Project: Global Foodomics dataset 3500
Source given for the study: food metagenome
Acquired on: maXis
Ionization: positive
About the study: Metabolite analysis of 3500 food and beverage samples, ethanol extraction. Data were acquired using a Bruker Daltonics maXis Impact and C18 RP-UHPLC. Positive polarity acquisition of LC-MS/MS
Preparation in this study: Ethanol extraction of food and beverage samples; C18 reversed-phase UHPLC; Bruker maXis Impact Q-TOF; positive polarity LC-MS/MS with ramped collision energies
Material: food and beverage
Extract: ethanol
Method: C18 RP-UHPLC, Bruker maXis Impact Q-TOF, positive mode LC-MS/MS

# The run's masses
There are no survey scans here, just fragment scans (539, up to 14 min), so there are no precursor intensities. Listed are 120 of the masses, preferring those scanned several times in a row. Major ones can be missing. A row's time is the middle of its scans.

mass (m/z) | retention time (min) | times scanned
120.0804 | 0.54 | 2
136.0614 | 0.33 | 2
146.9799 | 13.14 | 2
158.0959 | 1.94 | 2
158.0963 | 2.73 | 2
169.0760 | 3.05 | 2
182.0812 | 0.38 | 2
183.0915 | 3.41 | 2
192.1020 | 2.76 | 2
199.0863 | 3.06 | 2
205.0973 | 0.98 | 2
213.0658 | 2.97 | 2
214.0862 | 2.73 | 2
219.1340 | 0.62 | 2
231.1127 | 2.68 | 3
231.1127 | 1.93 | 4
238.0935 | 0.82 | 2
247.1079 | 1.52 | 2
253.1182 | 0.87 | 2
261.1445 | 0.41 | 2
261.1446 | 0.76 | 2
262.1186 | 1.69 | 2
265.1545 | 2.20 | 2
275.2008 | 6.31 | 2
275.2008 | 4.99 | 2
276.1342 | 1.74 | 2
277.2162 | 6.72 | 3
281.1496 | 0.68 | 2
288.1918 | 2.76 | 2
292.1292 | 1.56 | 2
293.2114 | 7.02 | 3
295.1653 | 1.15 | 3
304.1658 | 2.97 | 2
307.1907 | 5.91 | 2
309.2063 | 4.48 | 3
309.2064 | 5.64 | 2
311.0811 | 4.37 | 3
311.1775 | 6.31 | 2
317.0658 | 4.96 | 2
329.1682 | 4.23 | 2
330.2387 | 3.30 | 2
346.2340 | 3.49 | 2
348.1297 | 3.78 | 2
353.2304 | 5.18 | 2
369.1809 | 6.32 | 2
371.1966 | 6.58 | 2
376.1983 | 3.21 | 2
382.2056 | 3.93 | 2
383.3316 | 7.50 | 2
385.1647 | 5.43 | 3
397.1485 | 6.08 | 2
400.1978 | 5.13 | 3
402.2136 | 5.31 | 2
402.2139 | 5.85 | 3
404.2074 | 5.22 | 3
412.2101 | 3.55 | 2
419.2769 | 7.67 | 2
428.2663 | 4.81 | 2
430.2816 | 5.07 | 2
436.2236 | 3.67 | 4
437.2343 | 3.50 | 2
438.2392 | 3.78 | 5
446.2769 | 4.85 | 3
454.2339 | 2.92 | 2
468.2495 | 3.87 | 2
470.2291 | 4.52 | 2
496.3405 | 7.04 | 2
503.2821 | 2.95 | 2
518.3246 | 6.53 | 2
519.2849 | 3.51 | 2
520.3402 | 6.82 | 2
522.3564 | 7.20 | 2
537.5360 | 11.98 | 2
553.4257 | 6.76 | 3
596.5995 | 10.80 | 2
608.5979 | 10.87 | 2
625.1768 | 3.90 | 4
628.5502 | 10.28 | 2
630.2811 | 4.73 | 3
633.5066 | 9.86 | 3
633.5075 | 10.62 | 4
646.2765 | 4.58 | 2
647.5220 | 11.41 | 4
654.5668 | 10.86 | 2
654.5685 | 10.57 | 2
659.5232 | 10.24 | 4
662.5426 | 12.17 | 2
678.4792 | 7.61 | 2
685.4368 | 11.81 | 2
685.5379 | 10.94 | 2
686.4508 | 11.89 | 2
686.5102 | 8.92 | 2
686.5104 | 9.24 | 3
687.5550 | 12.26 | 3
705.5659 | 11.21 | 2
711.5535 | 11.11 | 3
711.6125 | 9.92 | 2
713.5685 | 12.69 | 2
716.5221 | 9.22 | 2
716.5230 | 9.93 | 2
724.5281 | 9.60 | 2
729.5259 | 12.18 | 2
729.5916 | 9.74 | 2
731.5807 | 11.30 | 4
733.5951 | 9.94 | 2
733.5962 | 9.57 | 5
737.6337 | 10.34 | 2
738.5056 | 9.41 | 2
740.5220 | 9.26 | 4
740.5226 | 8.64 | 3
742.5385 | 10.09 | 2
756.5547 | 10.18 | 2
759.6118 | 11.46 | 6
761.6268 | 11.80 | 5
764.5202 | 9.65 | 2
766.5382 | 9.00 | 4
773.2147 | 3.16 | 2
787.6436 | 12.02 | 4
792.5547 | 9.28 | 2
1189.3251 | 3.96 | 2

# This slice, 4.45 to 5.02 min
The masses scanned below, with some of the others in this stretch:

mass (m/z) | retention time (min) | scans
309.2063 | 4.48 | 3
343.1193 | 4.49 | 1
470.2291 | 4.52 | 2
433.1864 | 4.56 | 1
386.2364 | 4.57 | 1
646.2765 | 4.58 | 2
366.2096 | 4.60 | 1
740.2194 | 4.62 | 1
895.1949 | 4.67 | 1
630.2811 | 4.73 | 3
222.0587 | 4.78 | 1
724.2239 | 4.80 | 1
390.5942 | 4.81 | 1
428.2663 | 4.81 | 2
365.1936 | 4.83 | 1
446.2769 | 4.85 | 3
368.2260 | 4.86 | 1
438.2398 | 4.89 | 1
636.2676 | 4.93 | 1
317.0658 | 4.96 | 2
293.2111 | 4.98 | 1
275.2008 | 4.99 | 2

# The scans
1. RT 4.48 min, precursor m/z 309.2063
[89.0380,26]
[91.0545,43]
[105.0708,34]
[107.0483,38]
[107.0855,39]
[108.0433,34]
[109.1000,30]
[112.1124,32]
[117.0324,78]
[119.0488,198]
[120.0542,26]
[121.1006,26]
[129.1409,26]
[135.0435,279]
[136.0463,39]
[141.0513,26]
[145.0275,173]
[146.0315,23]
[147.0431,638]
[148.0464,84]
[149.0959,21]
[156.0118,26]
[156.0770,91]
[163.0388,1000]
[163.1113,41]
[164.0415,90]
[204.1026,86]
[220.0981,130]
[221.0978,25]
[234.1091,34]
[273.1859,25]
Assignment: Best ion formula, uncertain: C18H29O4+. Another ion of the same compound would help confirm this.
Peaks:
  91.0545 = C7H7+
  117.0324 = C8H5O+
  119.0488 = C8H7O+ (loss of C10H22O3)
  135.0435 = C8H7O2+ (loss of C10H22O2)
  145.0275 = C9H5O2+
  147.0431 = C9H7O2+
  163.0388 = C9H7O3+
  163.1113 = C11H15O+ (loss of C7H14O3)

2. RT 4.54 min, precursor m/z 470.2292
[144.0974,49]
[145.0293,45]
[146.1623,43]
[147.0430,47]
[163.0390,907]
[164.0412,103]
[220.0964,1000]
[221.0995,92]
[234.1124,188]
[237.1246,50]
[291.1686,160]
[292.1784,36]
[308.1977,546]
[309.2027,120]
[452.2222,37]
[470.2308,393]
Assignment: Composition C25H32N3O6+; not identified further.
Peaks:
  147.0430 = C9H7O2+
  163.0390 = C9H7O3+
  220.0964 = C12H14NO3+
  234.1124 = C13H16NO3+
  291.1686 = C16H23N2O3+ (loss of C9H9NO3)
  308.1977 = C18H28O4+•
  470.2308 = C25H32N3O6+ precursor

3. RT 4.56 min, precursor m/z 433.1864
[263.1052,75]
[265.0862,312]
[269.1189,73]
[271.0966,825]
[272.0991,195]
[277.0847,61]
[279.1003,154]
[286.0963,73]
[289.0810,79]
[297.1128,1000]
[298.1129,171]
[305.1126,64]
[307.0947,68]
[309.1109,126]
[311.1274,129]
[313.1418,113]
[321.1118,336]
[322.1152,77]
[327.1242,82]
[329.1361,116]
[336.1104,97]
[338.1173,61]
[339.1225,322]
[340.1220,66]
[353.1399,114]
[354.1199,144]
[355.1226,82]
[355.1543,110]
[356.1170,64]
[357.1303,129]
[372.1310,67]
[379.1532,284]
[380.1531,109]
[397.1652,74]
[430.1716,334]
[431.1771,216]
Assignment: Best ion formula, uncertain: C23H29O8+.

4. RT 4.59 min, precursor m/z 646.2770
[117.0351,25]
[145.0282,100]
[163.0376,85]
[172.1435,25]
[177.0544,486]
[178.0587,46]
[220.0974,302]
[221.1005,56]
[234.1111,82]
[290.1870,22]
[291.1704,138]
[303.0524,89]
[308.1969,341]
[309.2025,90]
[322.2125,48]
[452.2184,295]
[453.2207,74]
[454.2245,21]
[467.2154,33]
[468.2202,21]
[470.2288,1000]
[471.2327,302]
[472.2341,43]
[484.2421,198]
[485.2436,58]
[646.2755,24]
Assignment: Likely formula C35H39N3O9 ([M+H]+, ion C35H40N3O9+). Class: Cinnamic acids and derivatives.
Peaks:
  145.0282 = C9H5O2+
  177.0544 = C10H9O3+
  234.1111 = C13H16NO3+
  291.1704 = C16H23N2O3+
  308.1969 = C16H26N3O3+
  322.2125 = C17H28N3O3+
  484.2421 = C26H34N3O6+ (loss of C9H6O3)
Candidates for C35H39N3O9 [M+H]+, with the chance of each:
  COc1cc(C=CC(=O)NCCCN(CCCCNC(=O)C=Cc2ccc(O)c(O)c2)C(=O)C=Cc2ccc(O)c(O)c2)ccc1O 0.27
  COc1cc(C=CC(=O)NCCCCN(CCCNC(=O)C=Cc2ccc(O)c(O)c2)C(=O)C=Cc2ccc(O)c(O)c2)ccc1O (in silico) 0.09
  other 0.64

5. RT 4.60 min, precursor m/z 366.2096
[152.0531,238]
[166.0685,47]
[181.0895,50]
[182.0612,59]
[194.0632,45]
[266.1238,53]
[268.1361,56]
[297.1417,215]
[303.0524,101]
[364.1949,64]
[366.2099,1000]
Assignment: Best ion formula, uncertain: C20H32NO3S+.

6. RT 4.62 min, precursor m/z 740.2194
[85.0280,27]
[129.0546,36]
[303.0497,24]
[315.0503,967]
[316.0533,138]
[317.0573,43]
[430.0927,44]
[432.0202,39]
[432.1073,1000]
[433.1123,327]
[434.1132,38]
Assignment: Not annotated.

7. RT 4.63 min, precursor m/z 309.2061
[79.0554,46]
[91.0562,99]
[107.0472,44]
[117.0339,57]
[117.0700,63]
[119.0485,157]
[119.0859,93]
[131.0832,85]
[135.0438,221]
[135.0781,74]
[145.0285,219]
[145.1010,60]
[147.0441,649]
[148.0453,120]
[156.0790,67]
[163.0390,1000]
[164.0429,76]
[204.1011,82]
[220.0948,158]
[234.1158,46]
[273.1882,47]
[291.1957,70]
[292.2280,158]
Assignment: Best ion formula, uncertain: C18H29O4+. Another ion of the same compound would help confirm this.
Peaks:
  117.0339 = C8H5O+
  117.0700 = C9H9+ (loss of C9H20O4)
  119.0485 = C8H7O+ (loss of C10H22O3)
  119.0859 = C9H11+ (loss of C9H18O4)
  135.0438 = C8H7O2+ (loss of C10H22O2)
  145.0285 = C9H5O2+
  145.1010 = C11H13+ (loss of C7H16O4)
  147.0441 = C9H7O2+
  163.0390 = C9H7O3+
  291.1957 = C18H27O3+ (loss of H2O)

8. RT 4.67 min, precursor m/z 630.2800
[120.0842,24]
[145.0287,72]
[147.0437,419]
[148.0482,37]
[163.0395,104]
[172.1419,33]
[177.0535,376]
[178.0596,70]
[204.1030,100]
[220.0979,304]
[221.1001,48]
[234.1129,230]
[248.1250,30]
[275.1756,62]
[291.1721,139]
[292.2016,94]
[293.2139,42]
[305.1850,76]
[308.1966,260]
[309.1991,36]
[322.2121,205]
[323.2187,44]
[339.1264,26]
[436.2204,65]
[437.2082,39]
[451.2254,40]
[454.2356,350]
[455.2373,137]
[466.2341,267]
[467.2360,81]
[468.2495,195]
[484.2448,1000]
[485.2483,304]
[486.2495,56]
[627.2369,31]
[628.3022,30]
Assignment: [M+H]+ of C35H39N3O8; a weak lead is COc1cc(C=CC(=O)NCCCN(CCCCNC(=O)C=Cc2ccc(O)cc2)C(=O)C=Cc2ccc(O)c(O)c2)ccc1O or something close to it. Class: Cinnamic acids and derivatives.
Peaks:
  145.0287 = C9H5O2+
  147.0437 = C9H7O2+
  163.0395 = C9H7O3+
  177.0535 = C10H9O3+
  234.1129 = C13H16NO3+
  275.1756 = C16H23N2O2+
  291.1721 = C19H21N3+•
  292.2016 = C16H26N3O2+
  305.1850 = C17H25N2O3+
  308.1966 = C16H26N3O3+
  322.2121 = C17H28N3O3+
  436.2204 = C25H30N3O4+ (loss of C10H10O4)
  454.2356 = C30H32NO3+ (loss of C5H8N2O5)

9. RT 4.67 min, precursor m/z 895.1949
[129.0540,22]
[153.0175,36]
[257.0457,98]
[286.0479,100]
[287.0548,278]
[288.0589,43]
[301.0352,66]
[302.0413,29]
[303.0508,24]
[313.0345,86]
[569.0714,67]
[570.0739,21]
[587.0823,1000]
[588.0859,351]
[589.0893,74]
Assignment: Best ion formula, uncertain: C42H39O22+. Class: Flavonoids.
Peaks:
  287.0548 = C15H11O6+
  313.0345 = C16H9O7+
  569.0714 = C30H17O12+
  587.0823 = C30H19O13+

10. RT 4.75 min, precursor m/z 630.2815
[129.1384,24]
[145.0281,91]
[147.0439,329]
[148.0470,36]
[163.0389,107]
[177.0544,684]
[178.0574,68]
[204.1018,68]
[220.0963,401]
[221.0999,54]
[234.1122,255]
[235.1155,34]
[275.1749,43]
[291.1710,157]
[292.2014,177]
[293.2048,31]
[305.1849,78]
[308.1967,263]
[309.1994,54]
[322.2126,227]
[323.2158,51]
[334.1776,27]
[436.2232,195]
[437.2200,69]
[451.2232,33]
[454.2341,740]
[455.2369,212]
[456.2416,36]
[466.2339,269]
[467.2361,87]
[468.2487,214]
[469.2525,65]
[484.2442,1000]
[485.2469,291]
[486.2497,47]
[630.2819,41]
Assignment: [M+H]+ of C35H39N3O8; a weak lead is COc1cc(C=CC(=O)NCCCN(CCCCNC(=O)C=Cc2ccc(O)cc2)C(=O)C=Cc2ccc(O)c(O)c2)ccc1O or something close to it. Class: Cinnamic acids and derivatives.
Peaks:
  145.0281 = C9H5O2+
  147.0439 = C9H7O2+
  163.0389 = C9H7O3+
  177.0544 = C10H9O3+
  204.1018 = C12H14NO2+
  220.0963 = C12H14NO3+
  234.1122 = C13H16NO3+
  275.1749 = C16H23N2O2+
  292.2014 = C16H26N3O2+
  305.1849 = C17H25N2O3+
  308.1967 = C16H26N3O3+
  322.2126 = C17H28N3O3+
  436.2232 = C25H30N3O4+ (loss of C10H10O4)
  437.2200 = C29H29N2O2+ (loss of C6H11NO6)
  468.2487 = C26H34N3O5+ (loss of C9H6O3)
  484.2442 = C26H34N3O6+ (loss of C9H6O2)
  630.2819 = C35H40N3O8+ precursor

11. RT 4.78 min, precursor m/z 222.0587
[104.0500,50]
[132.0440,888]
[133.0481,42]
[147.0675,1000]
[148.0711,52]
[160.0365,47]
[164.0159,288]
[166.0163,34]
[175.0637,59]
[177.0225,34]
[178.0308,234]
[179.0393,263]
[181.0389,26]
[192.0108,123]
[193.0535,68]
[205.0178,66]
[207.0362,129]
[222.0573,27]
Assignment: Formula candidates: C11H12NO2S+ 0.93. The first would be C11H11NO2S as [M+H]+. Assuming C11H12NO2S+: fragments: 192.0108 C9H6NO2S+, 178.0308 C9H8NOS+, 164.0159 C8H6NOS+, 132.0440 C8H6NO+, 104.0500 C7H6N+.

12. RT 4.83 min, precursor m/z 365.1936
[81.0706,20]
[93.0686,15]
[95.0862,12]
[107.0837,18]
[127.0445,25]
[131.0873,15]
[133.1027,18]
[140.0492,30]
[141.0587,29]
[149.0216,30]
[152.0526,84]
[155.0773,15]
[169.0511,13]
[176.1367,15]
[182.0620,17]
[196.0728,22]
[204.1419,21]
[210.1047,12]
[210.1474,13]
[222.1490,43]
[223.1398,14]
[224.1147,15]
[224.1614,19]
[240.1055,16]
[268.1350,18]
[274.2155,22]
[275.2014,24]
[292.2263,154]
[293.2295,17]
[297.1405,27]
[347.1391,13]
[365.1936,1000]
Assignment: Best ion formula, uncertain: C18H30NaO6+. Another ion of the same compound would help confirm this.

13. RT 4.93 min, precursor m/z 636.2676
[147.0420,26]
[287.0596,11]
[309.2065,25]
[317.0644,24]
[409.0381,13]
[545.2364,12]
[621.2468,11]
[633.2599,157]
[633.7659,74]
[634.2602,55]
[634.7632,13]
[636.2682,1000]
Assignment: Best ion formula, uncertain: C24H46NO18+. This scan alone may not settle the call.

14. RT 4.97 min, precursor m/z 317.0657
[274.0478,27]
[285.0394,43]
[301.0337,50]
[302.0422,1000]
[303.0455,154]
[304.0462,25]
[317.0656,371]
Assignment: Composition C16H13O7+; not identified further. Class: Flavonoids.
Peaks:
  285.0394 = C15H9O6+ (loss of CH4O)
  301.0337 = C15H9O7+ (loss of CH4)
  302.0422 = C15H10O7+•
  317.0656 = C16H13O7+ precursor

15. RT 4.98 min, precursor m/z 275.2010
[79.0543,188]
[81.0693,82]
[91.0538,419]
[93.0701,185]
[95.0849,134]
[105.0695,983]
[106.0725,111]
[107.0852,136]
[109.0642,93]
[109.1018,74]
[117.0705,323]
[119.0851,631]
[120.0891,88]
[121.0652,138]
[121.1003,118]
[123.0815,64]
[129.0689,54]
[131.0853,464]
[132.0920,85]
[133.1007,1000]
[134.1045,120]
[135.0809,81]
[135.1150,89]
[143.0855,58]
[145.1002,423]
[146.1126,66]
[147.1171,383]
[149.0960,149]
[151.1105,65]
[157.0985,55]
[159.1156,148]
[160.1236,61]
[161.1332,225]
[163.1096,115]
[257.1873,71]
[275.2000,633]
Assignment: Composition C18H27O2+; not identified further. Class: Fatty Acyls.
Peaks:
  79.0543 = C6H7+ (loss of C12H20O2)
  81.0693 = C6H9+ (loss of C12H18O2)
  91.0538 = C7H7+ (loss of C11H20O2)
  93.0701 = C7H9+ (loss of C11H18O2)
  95.0849 = C7H11+ (loss of C11H16O2)
  105.0695 = C8H9+ (loss of C10H18O2)
  107.0852 = C8H11+ (loss of C10H16O2)
  109.0642 = C7H9O+ (loss of C11H18O)
  109.1018 = C8H13+ (loss of C10H14O2)
  117.0705 = C9H9+ (loss of C9H18O2)
  119.0851 = C9H11+ (loss of C9H16O2)
  121.0652 = C8H9O+ (loss of C10H18O)
  121.1003 = C9H13+ (loss of C9H14O2)
  129.0689 = C10H9+ (loss of C8H18O2)
  131.0853 = C10H11+ (loss of C8H16O2)
  133.1007 = C10H13+ (loss of C8H14O2)
  135.0809 = C9H11O+ (loss of C9H16O)
  143.0855 = C11H11+ (loss of C7H16O2)
  145.1002 = C11H13+ (loss of C7H14O2)
  147.1171 = C11H15+ (loss of C7H12O2)
  149.0960 = C10H13O+ (loss of C8H14O)
  151.1105 = C10H15O+ (loss of C8H12O)
  159.1156 = C12H15+ (loss of C6H12O2)
  275.2000 = C18H27O2+ precursor

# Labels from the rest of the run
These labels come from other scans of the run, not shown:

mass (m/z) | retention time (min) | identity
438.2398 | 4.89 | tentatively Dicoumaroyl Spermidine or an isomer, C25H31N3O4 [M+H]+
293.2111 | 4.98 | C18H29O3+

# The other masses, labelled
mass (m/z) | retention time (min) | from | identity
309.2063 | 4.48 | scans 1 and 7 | tentatively C18H29O4+
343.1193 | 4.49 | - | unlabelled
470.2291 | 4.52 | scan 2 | C25H32N3O6+
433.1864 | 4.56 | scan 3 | tentatively C23H29O8+
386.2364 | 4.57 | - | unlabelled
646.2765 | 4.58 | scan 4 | probably C35H39N3O9 [M+H]+
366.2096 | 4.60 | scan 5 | tentatively C20H32NO3S+
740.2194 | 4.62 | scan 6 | unlabelled
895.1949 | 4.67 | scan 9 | tentatively C42H39O22+
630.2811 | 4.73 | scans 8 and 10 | tentatively COc1cc(C=CC(=O)NCCCN(CCCCNC(=O)C=Cc2ccc(O)cc2)C(=O)C=Cc2ccc(O)c(O)c2)ccc1O or an isomer, C35H39N3O8 [M+H]+
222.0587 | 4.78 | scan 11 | unlabelled
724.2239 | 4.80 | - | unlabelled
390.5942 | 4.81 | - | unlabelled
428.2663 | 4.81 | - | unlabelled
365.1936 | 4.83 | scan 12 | tentatively C18H30NaO6+
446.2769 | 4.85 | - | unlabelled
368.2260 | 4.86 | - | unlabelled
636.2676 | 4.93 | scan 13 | tentatively C24H46NO18+
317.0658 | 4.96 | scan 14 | C16H13O7+
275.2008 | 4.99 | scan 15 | C18H27O2+